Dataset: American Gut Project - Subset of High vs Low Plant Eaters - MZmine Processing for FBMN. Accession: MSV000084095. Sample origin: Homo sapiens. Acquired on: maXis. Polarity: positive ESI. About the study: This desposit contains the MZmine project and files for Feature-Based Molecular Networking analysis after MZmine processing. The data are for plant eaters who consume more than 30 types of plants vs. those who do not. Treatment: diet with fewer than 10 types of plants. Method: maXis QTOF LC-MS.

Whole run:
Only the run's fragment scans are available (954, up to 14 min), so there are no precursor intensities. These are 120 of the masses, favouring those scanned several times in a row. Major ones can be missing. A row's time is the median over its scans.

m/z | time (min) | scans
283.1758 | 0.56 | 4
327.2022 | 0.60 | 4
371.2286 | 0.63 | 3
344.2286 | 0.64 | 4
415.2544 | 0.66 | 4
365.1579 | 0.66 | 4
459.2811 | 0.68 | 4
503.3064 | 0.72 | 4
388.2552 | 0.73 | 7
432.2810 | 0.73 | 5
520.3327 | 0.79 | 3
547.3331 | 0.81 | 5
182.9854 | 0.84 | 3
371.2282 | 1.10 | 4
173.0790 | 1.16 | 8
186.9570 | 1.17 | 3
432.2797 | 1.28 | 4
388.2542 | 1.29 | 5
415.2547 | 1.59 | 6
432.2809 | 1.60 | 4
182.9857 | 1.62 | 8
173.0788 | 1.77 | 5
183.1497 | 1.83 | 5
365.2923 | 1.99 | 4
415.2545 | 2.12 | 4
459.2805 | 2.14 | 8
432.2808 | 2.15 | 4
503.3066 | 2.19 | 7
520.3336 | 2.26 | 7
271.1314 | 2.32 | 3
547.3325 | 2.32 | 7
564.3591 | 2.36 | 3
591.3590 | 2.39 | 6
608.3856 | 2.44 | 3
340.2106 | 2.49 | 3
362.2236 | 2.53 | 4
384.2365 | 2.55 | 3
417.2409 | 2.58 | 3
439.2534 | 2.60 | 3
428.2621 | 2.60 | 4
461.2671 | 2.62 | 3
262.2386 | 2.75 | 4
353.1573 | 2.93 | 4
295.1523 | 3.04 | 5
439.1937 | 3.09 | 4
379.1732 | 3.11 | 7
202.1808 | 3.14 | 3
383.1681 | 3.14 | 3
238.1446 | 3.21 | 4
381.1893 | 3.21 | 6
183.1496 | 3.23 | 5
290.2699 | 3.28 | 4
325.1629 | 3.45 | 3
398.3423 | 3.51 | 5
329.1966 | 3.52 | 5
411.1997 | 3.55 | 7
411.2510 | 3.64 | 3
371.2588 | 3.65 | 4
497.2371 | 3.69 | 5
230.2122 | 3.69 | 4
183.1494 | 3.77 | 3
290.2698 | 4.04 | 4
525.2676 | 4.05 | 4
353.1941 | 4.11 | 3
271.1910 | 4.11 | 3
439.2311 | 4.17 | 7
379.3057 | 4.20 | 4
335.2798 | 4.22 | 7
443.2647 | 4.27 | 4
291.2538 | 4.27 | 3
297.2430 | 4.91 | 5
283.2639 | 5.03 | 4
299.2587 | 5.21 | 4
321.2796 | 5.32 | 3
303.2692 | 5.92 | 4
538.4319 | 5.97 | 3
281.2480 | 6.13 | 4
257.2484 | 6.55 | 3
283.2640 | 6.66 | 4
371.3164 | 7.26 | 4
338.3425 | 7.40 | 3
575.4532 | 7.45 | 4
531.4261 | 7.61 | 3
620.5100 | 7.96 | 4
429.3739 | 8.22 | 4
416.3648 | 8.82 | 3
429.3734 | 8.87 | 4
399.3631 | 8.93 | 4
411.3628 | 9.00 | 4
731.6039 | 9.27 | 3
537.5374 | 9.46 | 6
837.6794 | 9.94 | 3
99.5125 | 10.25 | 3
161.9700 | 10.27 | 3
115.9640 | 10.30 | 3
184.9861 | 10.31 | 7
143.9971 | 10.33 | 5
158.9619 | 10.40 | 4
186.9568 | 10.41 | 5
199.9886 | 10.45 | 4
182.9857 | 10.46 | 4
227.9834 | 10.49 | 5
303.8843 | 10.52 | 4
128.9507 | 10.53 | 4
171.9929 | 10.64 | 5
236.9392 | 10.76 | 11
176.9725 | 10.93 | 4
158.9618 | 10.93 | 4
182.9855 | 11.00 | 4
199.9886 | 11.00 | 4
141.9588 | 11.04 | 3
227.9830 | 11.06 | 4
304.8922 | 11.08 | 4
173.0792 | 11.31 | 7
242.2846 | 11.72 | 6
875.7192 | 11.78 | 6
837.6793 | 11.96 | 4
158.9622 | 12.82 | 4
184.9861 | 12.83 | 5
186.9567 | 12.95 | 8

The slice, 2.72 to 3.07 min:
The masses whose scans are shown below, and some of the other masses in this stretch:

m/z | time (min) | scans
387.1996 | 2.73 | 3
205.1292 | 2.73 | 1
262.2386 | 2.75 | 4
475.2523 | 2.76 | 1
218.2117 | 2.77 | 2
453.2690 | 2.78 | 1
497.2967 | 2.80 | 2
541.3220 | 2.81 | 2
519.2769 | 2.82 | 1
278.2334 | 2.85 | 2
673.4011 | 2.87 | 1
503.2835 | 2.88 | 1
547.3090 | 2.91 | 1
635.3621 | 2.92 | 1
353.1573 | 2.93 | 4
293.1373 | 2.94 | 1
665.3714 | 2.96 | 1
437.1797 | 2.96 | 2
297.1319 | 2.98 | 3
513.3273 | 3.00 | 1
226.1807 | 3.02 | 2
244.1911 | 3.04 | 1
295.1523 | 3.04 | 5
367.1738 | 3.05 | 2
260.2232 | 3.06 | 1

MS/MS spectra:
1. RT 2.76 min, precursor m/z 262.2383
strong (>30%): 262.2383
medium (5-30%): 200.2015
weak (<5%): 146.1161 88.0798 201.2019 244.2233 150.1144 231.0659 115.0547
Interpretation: Likely 2-[2-(2-hydroxyethoxy)ethyl-octylamino]ethanol, CCCCCCCCN(CCO)CCOCCO (C14H31NO3, [M+H]+). Likely class: Organonitrogen compounds. This scan alone may not settle the call.
Fragment ions:
262.2383 precursor
200.2015 C12H26NO+
Structure candidates for C14H31NO3 [M+H]+, most likely first:
2-[2-(2-hydroxyethoxy)ethyl-octylamino]ethanol, CCCCCCCCN(CCO)CCOCCO (0.70)
none of these (0.30)

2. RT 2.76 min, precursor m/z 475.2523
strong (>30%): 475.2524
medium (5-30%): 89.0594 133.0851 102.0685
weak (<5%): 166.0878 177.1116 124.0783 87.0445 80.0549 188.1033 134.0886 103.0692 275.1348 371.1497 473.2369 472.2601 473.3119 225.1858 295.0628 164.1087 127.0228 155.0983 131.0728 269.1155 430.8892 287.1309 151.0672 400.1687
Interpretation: C21H40NaO10+; most likely C21H40O10 as [M+Na]+. No structure assigned. This ion alone may not settle the call.
Fragment ions:
475.2524 precursor
295.0628 C8H16NaO10+
177.1116 C8H17O4+
133.0851 C6H13O3+
89.0594 C4H9O2+
87.0445 C4H7O2+

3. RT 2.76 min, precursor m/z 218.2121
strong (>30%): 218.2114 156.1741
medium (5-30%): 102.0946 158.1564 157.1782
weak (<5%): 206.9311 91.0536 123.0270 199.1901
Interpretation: Tentative composition C12H28NO2+. This scan alone may not settle the call.
Fragment ions:
218.2114 precursor
156.1741 C10H22N+

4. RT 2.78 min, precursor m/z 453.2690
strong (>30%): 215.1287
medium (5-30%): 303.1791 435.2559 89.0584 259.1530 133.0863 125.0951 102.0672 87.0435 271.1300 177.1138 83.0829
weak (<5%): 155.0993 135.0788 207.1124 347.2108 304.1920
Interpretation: Appears at about the same time as scan 2, and together they fit one molecule, C21H40O10, as [M+Na]+ there and [M+H]+ here. From this scan alone: Fragments with one fitting formula: 133.0863 C6H13O3+, 87.0435 C4H7O2+.

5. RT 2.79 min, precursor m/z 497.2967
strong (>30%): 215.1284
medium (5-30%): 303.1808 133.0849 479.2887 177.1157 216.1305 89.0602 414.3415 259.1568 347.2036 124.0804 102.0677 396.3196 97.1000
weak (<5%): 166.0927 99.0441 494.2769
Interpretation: C23H45O11+; most likely C23H44O11 as [M+H]+. No structure assigned. This scan alone may not settle the call.
Fragment ions:
303.1808 C15H27O6+
215.1284 C11H19O4+
133.0849 C6H13O3+
99.0441 C5H7O2+
89.0602 C4H9O2+
Structure candidates for C23H44O11 [M+H]+, most likely first:
O=C(O)CCCCCCCC(=O)OCCOCCOCCOCCOCCOCCOCCO (in silico) (0.14)
none of these (0.86)

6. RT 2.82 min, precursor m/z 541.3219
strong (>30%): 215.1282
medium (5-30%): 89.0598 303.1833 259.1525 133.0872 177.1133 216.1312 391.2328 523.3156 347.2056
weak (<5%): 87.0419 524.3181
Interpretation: Tentative composition C25H49O12+. This scan alone may not settle the call.
Fragment ions:
391.2328 C19H35O8+
347.2056 C17H31O7+
215.1282 C11H19O4+
89.0598 C4H9O2+
Structure candidates for C25H48O12 [M+H]+, most likely first:
O=C(O)CCCCCCCC(=O)OCCOCCOCCOCCOCCOCCOCCOCCO (in silico) (0.11)
none of these (0.89)

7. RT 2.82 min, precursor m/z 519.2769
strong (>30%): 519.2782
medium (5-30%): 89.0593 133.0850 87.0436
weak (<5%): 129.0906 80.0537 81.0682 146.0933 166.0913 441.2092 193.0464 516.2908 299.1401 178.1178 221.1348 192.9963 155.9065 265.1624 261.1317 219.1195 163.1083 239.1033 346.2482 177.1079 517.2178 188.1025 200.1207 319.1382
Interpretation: Comes out with scan 5, and together they fit one molecule, C23H44O11, as [M+H]+ there and [M+Na]+ here. Going by this scan only: Fragments with one fitting formula: 129.0906 C7H13O2+, 89.0593 C4H9O2+, 87.0436 C4H7O2+.

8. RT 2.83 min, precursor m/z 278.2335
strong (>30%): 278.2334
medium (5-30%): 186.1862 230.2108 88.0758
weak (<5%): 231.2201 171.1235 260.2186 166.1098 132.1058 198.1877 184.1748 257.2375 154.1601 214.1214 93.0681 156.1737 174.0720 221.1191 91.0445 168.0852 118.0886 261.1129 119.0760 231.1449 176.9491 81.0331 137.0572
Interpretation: Tentative composition C14H32NO4+. This scan alone may not settle the call.

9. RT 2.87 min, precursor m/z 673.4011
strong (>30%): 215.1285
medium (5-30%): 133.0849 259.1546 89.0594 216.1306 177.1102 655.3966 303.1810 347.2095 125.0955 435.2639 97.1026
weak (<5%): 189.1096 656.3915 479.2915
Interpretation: Tentative composition C31H61O15+. This scan alone may not settle the call.

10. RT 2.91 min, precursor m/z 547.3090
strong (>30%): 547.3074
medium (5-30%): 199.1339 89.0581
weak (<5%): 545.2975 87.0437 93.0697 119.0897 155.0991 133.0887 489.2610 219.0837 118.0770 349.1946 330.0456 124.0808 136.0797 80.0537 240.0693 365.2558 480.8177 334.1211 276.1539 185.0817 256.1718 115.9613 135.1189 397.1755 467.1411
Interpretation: Tentative composition C27H47O11+. This scan alone may not settle the call.

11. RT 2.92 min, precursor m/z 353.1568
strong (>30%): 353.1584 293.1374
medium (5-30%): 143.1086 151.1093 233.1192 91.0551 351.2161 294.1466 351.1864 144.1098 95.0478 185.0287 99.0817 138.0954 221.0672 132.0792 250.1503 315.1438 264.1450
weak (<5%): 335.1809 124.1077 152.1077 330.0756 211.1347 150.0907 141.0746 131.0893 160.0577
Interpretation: Tentative composition C16H26NaO7+. This scan alone may not settle the call.

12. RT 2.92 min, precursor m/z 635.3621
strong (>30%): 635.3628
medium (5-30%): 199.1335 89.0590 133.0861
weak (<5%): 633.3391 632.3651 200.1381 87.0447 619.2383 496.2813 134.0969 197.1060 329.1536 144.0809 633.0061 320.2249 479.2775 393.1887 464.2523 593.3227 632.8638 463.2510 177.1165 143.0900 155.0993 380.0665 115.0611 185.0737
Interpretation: Fragments with one fitting formula: 144.0809 C10H10N+, 133.0861 C6H13O3+, 89.0590 C4H9O2+.

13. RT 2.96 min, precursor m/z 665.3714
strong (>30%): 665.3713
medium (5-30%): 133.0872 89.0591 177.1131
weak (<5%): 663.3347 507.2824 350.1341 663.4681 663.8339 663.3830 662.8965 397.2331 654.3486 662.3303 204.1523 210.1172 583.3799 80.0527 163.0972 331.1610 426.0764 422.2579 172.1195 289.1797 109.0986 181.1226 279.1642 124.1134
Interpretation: Fragments with one fitting formula: 163.0972 C8H11N4+, 89.0591 C4H9O2+.

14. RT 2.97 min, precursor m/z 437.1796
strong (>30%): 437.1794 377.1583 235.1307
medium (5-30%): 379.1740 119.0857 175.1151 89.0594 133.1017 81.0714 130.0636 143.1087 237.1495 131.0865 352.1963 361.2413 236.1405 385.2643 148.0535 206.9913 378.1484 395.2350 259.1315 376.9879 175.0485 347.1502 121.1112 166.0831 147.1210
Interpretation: Tentative composition C20H30NaO9+. This scan alone may not settle the call.
Fragment ions:
437.1794 precursor
379.1740 C20H27O7+
377.1583 C20H25O7+
259.1315 C16H19O3+
235.1307 C12H20NaO3+
133.1017 C10H13+
119.0857 C9H11+
89.0594 C4H9O2+

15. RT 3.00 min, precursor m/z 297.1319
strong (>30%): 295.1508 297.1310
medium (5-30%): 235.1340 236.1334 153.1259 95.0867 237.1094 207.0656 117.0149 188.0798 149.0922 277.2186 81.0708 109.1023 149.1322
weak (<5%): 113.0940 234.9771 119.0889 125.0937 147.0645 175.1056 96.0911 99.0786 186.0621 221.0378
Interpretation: The ion is C13H22NaO6+. This scan alone may not settle the call. Some main peaks are unassigned, so the spectrum may be mixed.

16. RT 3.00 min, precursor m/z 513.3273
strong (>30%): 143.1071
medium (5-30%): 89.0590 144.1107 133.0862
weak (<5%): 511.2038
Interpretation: [M+H]+ of C24H48O11; best candidate, uncertain: CCCCCC(=O)OCCOCCOCCOCCOCCOCCOCCOCCOCCO. This scan alone may not settle the call.
Fragment ions:
143.1071 C8H15O2+
133.0862 C6H13O3+
89.0590 C4H9O2+
Structure candidates for C24H48O11 [M+H]+, most likely first:
CCCCCC(=O)OCCOCCOCCOCCOCCOCCOCCOCCOCCO (0.58)
none of these (0.42)

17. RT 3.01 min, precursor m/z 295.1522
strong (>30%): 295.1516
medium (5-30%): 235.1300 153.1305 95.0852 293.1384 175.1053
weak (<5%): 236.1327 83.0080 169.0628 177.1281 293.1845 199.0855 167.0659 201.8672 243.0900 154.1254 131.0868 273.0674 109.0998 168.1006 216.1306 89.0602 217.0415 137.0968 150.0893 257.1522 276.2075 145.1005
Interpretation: Tentative composition C14H24NaO5+.

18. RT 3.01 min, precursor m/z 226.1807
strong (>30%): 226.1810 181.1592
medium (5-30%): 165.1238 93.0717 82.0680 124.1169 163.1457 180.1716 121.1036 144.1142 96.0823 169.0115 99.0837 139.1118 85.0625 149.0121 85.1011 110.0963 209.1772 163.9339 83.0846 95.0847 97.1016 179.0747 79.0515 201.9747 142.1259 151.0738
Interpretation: The ion is C13H24NO2+.

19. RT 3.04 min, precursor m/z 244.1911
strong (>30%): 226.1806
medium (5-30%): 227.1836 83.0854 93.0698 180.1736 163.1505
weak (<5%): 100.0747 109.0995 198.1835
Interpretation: C13H26NO3+; most likely C13H25NO3 as [M+H]+. No structure assigned. This scan alone may not settle the call.
Fragment ions:
226.1806 C13H24NO2+
180.1736 C12H22N+
100.0747 C5H10NO+
93.0698 C7H9+
83.0854 C6H11+
Structure candidates for C13H25NO3 [M+H]+, most likely first:
N-Undecanoylglycine, CCCCCCCCCCC(=O)NCC(=O)O (0.32)
none of these (0.68)

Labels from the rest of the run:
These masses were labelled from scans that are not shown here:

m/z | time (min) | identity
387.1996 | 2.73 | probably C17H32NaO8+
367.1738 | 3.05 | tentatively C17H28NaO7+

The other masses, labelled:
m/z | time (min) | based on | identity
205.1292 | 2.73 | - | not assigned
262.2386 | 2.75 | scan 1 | likely 2-[2-(2-hydroxyethoxy)ethyl-octylamino]ethanol, C14H31NO3 [M+H]+, usually a lab contaminant
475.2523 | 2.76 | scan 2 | probably C21H40O10 [M+Na]+
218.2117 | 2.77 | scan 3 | tentatively C12H28NO2+
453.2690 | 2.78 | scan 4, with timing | probably [M+H]+ of the molecule that gives 475.2523 (C21H40O10)
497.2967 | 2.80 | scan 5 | probably C23H44O11 [M+H]+
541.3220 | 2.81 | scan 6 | tentatively C25H49O12+
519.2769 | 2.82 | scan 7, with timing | probably [M+Na]+ of the molecule that gives 497.2967 (C23H44O11)
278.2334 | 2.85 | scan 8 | tentatively C14H32NO4+
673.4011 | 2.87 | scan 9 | tentatively C31H61O15+
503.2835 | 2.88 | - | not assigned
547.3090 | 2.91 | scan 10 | tentatively C27H47O11+
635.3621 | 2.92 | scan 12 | not assigned
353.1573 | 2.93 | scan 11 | tentatively C16H26NaO7+
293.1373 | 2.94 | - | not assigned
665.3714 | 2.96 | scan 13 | not assigned
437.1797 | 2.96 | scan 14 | tentatively C20H30NaO9+
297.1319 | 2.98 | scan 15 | probably C13H22NaO6+ (the spectrum may be mixed)
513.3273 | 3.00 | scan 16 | tentatively CCCCCC(=O)OCCOCCOCCOCCOCCOCCOCCOCCOCCO, C24H48O11 [M+H]+, usually a lab contaminant
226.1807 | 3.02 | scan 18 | probably C13H24NO2+
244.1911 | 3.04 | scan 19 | probably C13H25NO3 [M+H]+
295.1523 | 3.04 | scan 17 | tentatively C14H24NaO5+
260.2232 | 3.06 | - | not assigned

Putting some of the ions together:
- At 2.76 min, 2 masses probably come from one molecule, C21H40O10: 475.2523 [M+Na]+ and 453.2690 [M+H]+.
- At 2.80 min, 2 masses probably come from one molecule, C23H44O11: 497.2967 [M+H]+ and 519.2769 [M+Na]+.